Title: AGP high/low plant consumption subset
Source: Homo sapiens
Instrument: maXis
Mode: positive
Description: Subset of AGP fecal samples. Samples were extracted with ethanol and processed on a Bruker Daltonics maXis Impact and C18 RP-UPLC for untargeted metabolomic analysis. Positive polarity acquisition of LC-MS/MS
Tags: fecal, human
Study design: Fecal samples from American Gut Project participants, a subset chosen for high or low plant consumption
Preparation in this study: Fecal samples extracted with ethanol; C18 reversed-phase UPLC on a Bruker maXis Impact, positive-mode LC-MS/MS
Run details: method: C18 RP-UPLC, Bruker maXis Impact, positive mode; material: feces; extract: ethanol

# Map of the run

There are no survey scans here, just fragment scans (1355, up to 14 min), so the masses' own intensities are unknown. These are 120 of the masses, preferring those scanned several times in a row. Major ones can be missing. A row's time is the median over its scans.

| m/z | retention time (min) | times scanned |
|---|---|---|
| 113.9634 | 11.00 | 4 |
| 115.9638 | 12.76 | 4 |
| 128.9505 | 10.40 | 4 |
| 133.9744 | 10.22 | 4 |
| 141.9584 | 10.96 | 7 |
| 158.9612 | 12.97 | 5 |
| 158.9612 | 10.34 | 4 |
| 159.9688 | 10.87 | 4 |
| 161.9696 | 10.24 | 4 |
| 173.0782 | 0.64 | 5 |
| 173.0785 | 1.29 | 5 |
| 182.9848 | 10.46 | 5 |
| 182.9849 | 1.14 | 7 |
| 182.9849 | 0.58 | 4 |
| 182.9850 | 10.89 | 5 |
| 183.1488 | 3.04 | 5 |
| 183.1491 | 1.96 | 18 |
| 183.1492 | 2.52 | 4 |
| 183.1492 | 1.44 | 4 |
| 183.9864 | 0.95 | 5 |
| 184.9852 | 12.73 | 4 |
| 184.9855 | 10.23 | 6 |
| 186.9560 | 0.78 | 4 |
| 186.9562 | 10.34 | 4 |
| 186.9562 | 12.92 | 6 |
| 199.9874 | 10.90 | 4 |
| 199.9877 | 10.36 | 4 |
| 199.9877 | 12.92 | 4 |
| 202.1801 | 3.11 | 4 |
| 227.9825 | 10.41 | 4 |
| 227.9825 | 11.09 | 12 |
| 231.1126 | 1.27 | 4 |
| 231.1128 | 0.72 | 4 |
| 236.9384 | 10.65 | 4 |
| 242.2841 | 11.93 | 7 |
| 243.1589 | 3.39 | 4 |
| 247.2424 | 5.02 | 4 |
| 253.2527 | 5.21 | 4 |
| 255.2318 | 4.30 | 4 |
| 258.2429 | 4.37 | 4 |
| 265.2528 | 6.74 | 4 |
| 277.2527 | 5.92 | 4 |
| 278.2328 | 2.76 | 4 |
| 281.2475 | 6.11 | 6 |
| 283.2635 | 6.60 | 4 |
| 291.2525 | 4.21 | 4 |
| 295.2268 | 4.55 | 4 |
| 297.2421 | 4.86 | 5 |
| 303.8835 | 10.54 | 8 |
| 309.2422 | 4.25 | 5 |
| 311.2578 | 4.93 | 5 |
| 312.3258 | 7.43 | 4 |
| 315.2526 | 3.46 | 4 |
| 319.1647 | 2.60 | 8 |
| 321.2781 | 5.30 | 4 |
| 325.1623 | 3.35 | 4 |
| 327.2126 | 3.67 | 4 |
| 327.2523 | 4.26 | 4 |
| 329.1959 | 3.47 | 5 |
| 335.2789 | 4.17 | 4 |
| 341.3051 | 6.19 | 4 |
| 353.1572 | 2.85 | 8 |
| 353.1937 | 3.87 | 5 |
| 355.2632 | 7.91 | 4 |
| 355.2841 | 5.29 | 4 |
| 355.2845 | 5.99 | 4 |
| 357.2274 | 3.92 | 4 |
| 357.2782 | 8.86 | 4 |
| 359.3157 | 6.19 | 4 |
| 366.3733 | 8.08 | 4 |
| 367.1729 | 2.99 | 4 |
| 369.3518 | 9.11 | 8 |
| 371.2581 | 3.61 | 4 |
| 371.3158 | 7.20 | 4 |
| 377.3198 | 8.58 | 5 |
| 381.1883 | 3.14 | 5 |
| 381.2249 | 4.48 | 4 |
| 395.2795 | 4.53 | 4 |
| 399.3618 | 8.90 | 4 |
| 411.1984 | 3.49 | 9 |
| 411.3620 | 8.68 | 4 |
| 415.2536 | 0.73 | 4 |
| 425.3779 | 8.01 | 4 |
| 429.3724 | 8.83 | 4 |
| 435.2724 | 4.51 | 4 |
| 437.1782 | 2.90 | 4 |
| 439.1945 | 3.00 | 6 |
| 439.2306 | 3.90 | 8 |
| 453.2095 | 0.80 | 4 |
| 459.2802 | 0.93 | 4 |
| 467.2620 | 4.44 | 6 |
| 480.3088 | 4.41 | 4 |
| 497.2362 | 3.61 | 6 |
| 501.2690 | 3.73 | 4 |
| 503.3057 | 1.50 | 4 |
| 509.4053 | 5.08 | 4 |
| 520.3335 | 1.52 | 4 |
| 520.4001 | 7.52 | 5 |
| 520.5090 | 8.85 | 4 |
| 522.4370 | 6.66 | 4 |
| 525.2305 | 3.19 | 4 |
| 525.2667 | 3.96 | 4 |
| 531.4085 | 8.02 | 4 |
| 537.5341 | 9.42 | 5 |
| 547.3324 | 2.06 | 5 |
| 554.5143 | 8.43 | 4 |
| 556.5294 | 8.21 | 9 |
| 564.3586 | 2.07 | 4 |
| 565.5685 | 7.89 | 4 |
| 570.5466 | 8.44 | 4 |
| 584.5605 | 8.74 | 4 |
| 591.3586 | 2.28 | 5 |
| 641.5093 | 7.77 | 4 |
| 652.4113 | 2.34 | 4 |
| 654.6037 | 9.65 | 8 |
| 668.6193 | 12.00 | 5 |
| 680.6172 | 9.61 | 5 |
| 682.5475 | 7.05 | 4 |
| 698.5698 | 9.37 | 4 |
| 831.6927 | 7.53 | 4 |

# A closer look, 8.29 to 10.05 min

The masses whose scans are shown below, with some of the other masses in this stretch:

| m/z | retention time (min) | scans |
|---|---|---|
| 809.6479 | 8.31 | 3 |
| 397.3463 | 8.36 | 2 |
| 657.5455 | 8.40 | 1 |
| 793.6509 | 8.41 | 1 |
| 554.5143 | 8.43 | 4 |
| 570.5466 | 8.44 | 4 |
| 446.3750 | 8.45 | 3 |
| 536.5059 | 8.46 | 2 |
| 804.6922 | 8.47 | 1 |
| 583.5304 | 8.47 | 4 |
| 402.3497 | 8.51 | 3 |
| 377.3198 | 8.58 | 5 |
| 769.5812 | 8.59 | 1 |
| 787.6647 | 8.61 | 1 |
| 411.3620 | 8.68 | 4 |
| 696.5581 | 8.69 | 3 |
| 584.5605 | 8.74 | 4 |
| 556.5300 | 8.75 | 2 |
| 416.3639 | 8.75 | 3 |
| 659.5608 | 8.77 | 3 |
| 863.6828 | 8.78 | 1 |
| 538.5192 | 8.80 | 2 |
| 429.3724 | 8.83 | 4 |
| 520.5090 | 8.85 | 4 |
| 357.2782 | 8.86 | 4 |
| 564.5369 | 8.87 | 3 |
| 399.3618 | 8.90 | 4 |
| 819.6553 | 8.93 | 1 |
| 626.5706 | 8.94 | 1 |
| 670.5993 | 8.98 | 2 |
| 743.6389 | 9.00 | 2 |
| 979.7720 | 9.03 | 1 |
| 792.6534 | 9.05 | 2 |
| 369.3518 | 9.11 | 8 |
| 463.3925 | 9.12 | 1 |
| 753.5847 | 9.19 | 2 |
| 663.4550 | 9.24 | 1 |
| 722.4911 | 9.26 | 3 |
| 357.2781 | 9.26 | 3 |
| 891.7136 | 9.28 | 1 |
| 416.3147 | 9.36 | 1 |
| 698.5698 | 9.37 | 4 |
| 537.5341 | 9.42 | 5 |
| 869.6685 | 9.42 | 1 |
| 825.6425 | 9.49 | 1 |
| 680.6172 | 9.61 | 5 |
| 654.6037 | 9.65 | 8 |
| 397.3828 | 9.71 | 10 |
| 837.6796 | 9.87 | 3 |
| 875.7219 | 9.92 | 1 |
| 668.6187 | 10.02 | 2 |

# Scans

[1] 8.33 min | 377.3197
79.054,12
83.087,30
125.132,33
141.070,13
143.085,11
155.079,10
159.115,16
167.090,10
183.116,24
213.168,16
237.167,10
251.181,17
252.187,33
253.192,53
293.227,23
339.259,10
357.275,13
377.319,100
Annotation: Best ion formula, uncertain: C28H41+. A better scan would help confirm this.

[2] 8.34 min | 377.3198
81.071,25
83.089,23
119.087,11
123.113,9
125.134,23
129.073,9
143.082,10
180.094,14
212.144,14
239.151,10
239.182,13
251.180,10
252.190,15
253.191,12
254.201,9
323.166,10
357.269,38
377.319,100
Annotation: The ion is C28H41+. A better scan would help confirm this.

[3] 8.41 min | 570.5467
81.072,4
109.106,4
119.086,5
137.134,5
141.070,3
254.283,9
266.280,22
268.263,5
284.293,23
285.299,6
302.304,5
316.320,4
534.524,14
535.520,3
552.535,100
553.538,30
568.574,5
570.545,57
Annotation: Tentatively the lipid Cer 35:0;O3 (C35H71NO4, [M+H]+).
Peak formulas, by exact mass: 119.086 C9H11+ | 254.283 C17H36N+ | 268.263 C17H34NO+ | 284.293 C18H38NO+ | 302.304 C18H40NO2+ | 534.524 C35H68NO2+ (loss of 2 H2O) | 552.535 C35H70NO3+ (loss of H2O) | 570.545 C35H72NO4+ (precursor)

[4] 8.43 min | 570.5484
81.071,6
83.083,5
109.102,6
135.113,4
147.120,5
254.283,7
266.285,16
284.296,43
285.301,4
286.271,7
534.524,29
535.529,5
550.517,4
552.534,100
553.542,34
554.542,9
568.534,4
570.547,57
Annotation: Ion C35H72NO4+, likely [M+H]+ of C35H71NO4; structure open. A better scan would help confirm this.
Peak formulas, by exact mass: 109.102 C8H13+ | 254.283 C17H36N+ | 534.524 C35H68NO2+ (loss of 2 H2O) | 552.534 C35H70NO3+ (loss of H2O) | 570.547 C35H72NO4+ (precursor)

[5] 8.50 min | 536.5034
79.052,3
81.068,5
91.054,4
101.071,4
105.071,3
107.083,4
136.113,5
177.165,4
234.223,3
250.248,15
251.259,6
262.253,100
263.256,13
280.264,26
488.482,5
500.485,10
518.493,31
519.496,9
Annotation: Ion C34H66NO3+, likely [M+H]+ of C34H65NO3; structure open. Class: Sphingolipids. A better scan would help confirm this.
Peak formulas, by exact mass: 91.054 C7H7+ | 262.253 C18H32N+ | 488.482 C33H62NO+ (loss of CH4O2) | 518.493 C34H64NO2+ (loss of H2O)

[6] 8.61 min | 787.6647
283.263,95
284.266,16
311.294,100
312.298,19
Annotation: [M+H]+ of C46H90O9; a weak lead is CCCCCCCCCCCCCCCCCC(=O)OCCOCCOCCOCCOCCOCCOC(=O)CCCCCCCCCCCCCCC or something close to it.
Peak formulas, by exact mass: 283.263 C18H35O2+ | 311.294 C20H39O2+
Structure candidates for C46H90O9 [M+H]+, most likely first: CCCCCCCCCCCCCCCCCC(=O)OCCOCCOCCOCCOCCOCCOC(=O)CCCCCCCCCCCCCCC, p=0.38 | not listed, p=0.62

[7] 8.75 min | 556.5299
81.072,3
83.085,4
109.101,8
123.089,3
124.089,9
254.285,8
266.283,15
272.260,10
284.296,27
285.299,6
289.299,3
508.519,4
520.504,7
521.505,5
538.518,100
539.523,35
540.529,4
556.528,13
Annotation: Tentatively the lipid Cer 34:0;O3 (C34H69NO4, [M+H]+). A better scan would help confirm this.
Peak formulas, by exact mass: 83.085 C6H11+ | 109.101 C8H13+ | 266.283 C18H36N+ | 538.518 C34H68NO3+ (loss of H2O) | 556.528 C34H70NO4+ (precursor)

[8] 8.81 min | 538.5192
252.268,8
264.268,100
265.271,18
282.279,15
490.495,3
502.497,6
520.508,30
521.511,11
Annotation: Fragments are those of a ceramide. Mass fits Cer 18:1;O2/16:0, C34H67NO3, as [M+H]+. Double-bond positions are not determined.
Peak formulas, by exact mass: 252.268 C17H34N+ | 264.268 C18H34N+ | 282.279 C18H36NO+ | 502.497 C34H64NO+ (loss of 2 H2O) | 520.508 C34H66NO2+ (loss of H2O)

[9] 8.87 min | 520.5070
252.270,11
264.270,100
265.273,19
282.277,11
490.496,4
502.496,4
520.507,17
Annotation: Appears at about the same time as scan 8, and together they fit one molecule, C34H67NO3, as [M+H]+ there and [M+H-H2O]+ here. That would make the ion C34H66NO2+.

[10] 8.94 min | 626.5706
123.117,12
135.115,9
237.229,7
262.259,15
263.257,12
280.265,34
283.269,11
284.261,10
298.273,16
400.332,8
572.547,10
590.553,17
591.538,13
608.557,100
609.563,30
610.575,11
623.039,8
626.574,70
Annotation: Losses from the precursor: H2O to 608.557. Low-mass fragments fit 123.117 C9H15+. Formula: undetermined. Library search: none.

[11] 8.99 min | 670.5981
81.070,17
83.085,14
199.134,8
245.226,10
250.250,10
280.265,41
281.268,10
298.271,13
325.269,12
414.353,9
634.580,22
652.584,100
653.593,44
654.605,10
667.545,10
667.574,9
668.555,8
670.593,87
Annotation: Best ion formula, uncertain: C40H80NO6+.
Peak formulas, by exact mass: 81.070 C6H9+ | 83.085 C6H11+ | 245.226 C18H29+ | 652.584 C40H78NO5+ (loss of H2O) | 670.593 C40H80NO6+ (precursor)

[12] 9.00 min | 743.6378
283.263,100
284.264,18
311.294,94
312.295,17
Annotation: Best ion formula, uncertain: C44H87O8+.
Peak formulas, by exact mass: 283.263 C18H35O2+ | 311.294 C20H39O2+
Structure candidates for C44H86O8 [M+H]+, most likely first: CCCCCCCCCCCCCCCCCC(=O)OCCOCCOCCOCCOCCOC(=O)CCCCCCCCCCCCCCC, p=0.45 | not listed, p=0.55

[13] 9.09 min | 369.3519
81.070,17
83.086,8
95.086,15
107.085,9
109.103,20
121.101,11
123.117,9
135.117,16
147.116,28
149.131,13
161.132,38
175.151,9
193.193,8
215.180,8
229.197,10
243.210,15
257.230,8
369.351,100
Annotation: The ion is C27H45+. Class: Steroids and steroid derivatives.
Peak formulas, by exact mass: 81.070 C6H9+ | 83.086 C6H11+ | 95.086 C7H11+ | 107.085 C8H11+ | 121.101 C9H13+ | 123.117 C9H15+ | 135.117 C10H15+ | 147.116 C11H15+ | 161.132 C12H17+ | 215.180 C16H23+ | 243.210 C18H27+ | 369.351 C27H45+ (precursor)

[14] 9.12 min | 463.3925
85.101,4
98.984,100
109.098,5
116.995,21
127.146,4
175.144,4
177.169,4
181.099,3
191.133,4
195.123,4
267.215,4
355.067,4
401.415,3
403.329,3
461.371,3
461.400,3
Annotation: Best ion formula, uncertain: C26H56O4P+.
Peak formulas, by exact mass: 98.984 H4O4P+

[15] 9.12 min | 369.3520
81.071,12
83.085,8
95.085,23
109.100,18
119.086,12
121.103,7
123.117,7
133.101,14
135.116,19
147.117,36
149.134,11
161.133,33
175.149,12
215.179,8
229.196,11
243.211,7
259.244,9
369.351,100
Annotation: The ion is C27H45+. Class: Steroids and steroid derivatives.
Peak formulas, by exact mass: 81.071 C6H9+ | 83.085 C6H11+ | 95.085 C7H11+ | 109.100 C8H13+ | 119.086 C9H11+ | 123.117 C9H15+ | 133.101 C10H13+ | 135.116 C10H15+ | 147.117 C11H15+ | 161.133 C12H17+ | 215.179 C16H23+ | 243.211 C18H27+ | 369.351 C27H45+ (precursor)

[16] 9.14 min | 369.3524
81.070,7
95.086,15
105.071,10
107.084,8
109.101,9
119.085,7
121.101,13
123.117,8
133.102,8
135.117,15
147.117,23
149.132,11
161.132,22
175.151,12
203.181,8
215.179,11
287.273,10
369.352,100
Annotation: The ion is C27H45+.
Peak formulas, by exact mass: 81.070 C6H9+ | 95.086 C7H11+ | 109.101 C8H13+ | 119.085 C9H11+ | 121.101 C9H13+ | 123.117 C9H15+ | 133.102 C10H13+ | 135.117 C10H15+ | 147.117 C11H15+ | 149.132 C11H17+ | 161.132 C12H17+ | 215.179 C16H23+ | 287.273 C21H35+ (loss of C6H10) | 369.352 C27H45+ (precursor)

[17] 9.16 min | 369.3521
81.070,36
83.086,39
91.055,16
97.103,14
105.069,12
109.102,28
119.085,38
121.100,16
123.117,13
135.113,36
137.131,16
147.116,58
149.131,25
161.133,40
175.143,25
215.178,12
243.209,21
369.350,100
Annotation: The ion is C27H45+.
Peak formulas, by exact mass: 81.070 C6H9+ | 83.086 C6H11+ | 91.055 C7H7+ | 105.069 C8H9+ | 119.085 C9H11+ | 123.117 C9H15+ | 147.116 C11H15+ | 149.131 C11H17+ | 161.133 C12H17+ | 215.178 C16H23+ | 369.350 C27H45+ (precursor)

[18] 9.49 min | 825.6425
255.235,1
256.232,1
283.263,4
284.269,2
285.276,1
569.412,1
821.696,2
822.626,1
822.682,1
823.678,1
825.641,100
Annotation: [M+Na]+ of C46H90O10; a weak lead is CCCCCCCCCCCCCCCC(=O)OCCOCCOCCOCCOCCOCCOCCOC(=O)CCCCCCCCCCCCCCC or something close to it.

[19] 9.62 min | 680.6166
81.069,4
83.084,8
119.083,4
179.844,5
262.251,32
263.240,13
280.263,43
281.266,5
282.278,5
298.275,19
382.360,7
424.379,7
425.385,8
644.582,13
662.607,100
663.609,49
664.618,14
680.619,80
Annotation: Tentatively the lipid Cer 42:2;O4 (C42H81NO5, [M+H]+). A better scan would help confirm this.
Peak formulas, by exact mass: 81.069 C6H9+ | 280.263 C18H34NO+ | 282.278 C18H36NO+ | 424.379 C26H50NO3+ | 662.607 C42H80NO4+ (loss of H2O) | 680.619 C42H82NO5+ (precursor)

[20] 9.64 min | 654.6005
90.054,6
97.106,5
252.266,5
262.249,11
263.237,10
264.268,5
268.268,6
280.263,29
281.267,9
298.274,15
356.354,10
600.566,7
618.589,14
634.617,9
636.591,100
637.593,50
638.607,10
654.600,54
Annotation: Tentatively the lipid Cer 40:1;O4 (C40H79NO5, [M+H]+). A better scan would help confirm this.
Peak formulas, by exact mass: 90.054 C3H8NO2+ | 263.237 C18H31O+ | 264.268 C18H34N+ | 280.263 C18H34NO+ | 298.274 C18H36NO2+ | 636.591 C40H78NO4+ (loss of H2O) | 654.600 C40H80NO5+ (precursor)

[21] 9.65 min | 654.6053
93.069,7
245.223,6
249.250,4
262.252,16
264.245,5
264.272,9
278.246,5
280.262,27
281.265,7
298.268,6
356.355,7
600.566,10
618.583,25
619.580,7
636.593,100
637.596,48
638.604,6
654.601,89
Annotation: Ion C40H80NO5+, likely [M+H]+ of C40H79NO5; structure open.
Peak formulas, by exact mass: 93.069 C7H9+ | 262.252 C18H32N+ | 278.246 C18H32NO+ | 280.262 C18H34NO+ | 618.583 C40H76NO3+ (loss of 2 H2O) | 636.593 C40H78NO4+ (loss of H2O) | 654.601 C40H80NO5+ (precursor)

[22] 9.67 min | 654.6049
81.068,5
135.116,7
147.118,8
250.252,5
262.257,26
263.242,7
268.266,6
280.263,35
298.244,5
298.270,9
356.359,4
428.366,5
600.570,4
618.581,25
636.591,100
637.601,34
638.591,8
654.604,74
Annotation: Ion C40H80NO5+, likely [M+H]+ of C40H79NO5; structure open.
Peak formulas, by exact mass: 135.116 C10H15+ | 250.252 C17H32N+ | 280.263 C18H34NO+ | 600.570 C40H74NO2+ (loss of 3 H2O) | 618.581 C40H76NO3+ (loss of 2 H2O) | 636.591 C40H78NO4+ (loss of H2O) | 654.604 C40H80NO5+ (precursor)

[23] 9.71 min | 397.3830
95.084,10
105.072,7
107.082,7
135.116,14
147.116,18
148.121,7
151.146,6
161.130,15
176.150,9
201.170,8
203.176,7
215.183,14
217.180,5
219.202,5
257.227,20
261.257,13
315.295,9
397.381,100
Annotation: Best ion formula, uncertain: C29H49+.

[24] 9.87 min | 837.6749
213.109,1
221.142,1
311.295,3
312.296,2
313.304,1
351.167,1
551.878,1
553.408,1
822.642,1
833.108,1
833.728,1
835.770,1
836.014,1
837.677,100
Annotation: Best ion formula, uncertain: C48H94NaO9+.

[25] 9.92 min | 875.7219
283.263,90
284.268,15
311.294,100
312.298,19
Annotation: [M+H]+ of C50H98O11; a weak lead is CCCCCCCCCCCCCCCCCC(=O)OCCOCCOCCOCCOCCOCCOCCOCCOC(=O)CCCCCCCCCCCCCCC or something close to it.
Peak formulas, by exact mass: 283.263 C18H35O2+ | 311.294 C20H39O2+
Structure candidates for C50H98O11 [M+H]+, most likely first: CCCCCCCCCCCCCCCCCC(=O)OCCOCCOCCOCCOCCOCCOCCOCCOC(=O)CCCCCCCCCCCCCCC, p=0.40 | not listed, p=0.60

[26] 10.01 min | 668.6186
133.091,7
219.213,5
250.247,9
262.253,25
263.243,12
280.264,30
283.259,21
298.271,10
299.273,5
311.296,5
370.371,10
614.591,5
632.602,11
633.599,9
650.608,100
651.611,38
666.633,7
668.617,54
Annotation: Probably Cer 41:1;O4, C41H81NO5, as [M+H]+.
Peak formulas, by exact mass: 262.253 C18H32N+ | 280.264 C18H34NO+ | 299.273 C22H35+ | 650.608 C41H80NO4+ (loss of H2O) | 668.617 C41H82NO5+ (precursor)

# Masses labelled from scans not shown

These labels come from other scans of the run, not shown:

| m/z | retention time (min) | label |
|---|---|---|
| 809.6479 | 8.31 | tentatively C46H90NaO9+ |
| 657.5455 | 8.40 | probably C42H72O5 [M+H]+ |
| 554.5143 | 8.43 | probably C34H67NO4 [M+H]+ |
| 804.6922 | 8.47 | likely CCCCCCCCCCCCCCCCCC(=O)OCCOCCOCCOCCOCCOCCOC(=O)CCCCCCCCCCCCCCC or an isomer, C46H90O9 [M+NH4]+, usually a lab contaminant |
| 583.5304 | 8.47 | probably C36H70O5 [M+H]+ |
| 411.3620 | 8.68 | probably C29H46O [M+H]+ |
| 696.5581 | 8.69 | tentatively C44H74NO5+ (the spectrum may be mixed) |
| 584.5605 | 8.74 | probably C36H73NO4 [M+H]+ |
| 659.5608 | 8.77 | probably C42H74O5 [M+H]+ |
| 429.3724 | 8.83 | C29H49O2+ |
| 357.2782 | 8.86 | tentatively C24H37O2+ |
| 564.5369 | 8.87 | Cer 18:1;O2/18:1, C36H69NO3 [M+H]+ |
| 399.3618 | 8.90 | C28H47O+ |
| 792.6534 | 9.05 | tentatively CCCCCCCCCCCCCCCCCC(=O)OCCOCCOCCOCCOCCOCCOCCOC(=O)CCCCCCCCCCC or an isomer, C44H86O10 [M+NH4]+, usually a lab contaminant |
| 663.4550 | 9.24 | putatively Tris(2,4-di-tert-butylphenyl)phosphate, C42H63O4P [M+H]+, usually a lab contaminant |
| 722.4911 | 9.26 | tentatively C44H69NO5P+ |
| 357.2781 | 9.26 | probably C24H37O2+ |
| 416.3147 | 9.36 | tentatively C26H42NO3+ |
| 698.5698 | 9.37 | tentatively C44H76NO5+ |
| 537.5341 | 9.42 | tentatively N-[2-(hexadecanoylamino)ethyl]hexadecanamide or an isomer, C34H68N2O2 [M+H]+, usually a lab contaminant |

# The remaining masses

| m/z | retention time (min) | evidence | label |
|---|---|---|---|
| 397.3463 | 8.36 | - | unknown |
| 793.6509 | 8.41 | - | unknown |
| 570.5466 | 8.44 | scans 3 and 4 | tentatively Cer 35:0;O3, C35H71NO4 [M+H]+ |
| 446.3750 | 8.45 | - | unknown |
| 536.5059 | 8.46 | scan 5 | probably C34H65NO3 [M+H]+ |
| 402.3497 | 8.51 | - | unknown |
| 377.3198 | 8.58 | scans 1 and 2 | tentatively C28H41+ |
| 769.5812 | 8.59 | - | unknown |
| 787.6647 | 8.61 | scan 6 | tentatively CCCCCCCCCCCCCCCCCC(=O)OCCOCCOCCOCCOCCOCCOC(=O)CCCCCCCCCCCCCCC or an isomer, C46H90O9 [M+H]+, usually a lab contaminant |
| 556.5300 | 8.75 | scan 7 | tentatively Cer 34:0;O3, C34H69NO4 [M+H]+ |
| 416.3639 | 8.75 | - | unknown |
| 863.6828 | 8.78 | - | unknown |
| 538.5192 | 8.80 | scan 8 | Cer 18:1;O2/16:0, C34H67NO3 [M+H]+ |
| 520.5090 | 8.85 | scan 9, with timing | probably [M+H-H2O]+ of the molecule that gives 538.5192 (Cer 18:1;O2/16:0) |
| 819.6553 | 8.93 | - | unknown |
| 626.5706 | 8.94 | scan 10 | unknown |
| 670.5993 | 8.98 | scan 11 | tentatively C40H80NO6+ |
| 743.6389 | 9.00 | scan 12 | tentatively C44H87O8+ |
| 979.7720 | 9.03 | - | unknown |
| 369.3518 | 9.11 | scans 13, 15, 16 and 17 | C27H45+ |
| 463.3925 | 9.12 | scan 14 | tentatively C26H56O4P+ |
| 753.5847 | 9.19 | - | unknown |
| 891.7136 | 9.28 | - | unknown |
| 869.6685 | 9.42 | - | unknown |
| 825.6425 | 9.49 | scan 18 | tentatively CCCCCCCCCCCCCCCC(=O)OCCOCCOCCOCCOCCOCCOCCOC(=O)CCCCCCCCCCCCCCC or an isomer, C46H90O10 [M+Na]+, usually a lab contaminant |
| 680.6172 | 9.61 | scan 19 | tentatively Cer 42:2;O4, C42H81NO5 [M+H]+ |
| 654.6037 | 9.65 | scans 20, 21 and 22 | tentatively Cer 40:1;O4, C40H79NO5 [M+H]+ |
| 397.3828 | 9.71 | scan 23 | tentatively C29H49+ |
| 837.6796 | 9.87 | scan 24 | tentatively C48H94NaO9+ |
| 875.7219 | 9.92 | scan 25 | tentatively CCCCCCCCCCCCCCCCCC(=O)OCCOCCOCCOCCOCCOCCOCCOCCOC(=O)CCCCCCCCCCCCCCC or an isomer, C50H98O11 [M+H]+, usually a lab contaminant |
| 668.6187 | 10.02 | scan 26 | likely Cer 41:1;O4, C41H81NO5 [M+H]+ |

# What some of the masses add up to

- At 8.80 min, 2 masses probably come from one molecule, Cer 18:1;O2/16:0 (C34H67NO3): 538.5192 [M+H]+ and 520.5090 [M+H-H2O]+.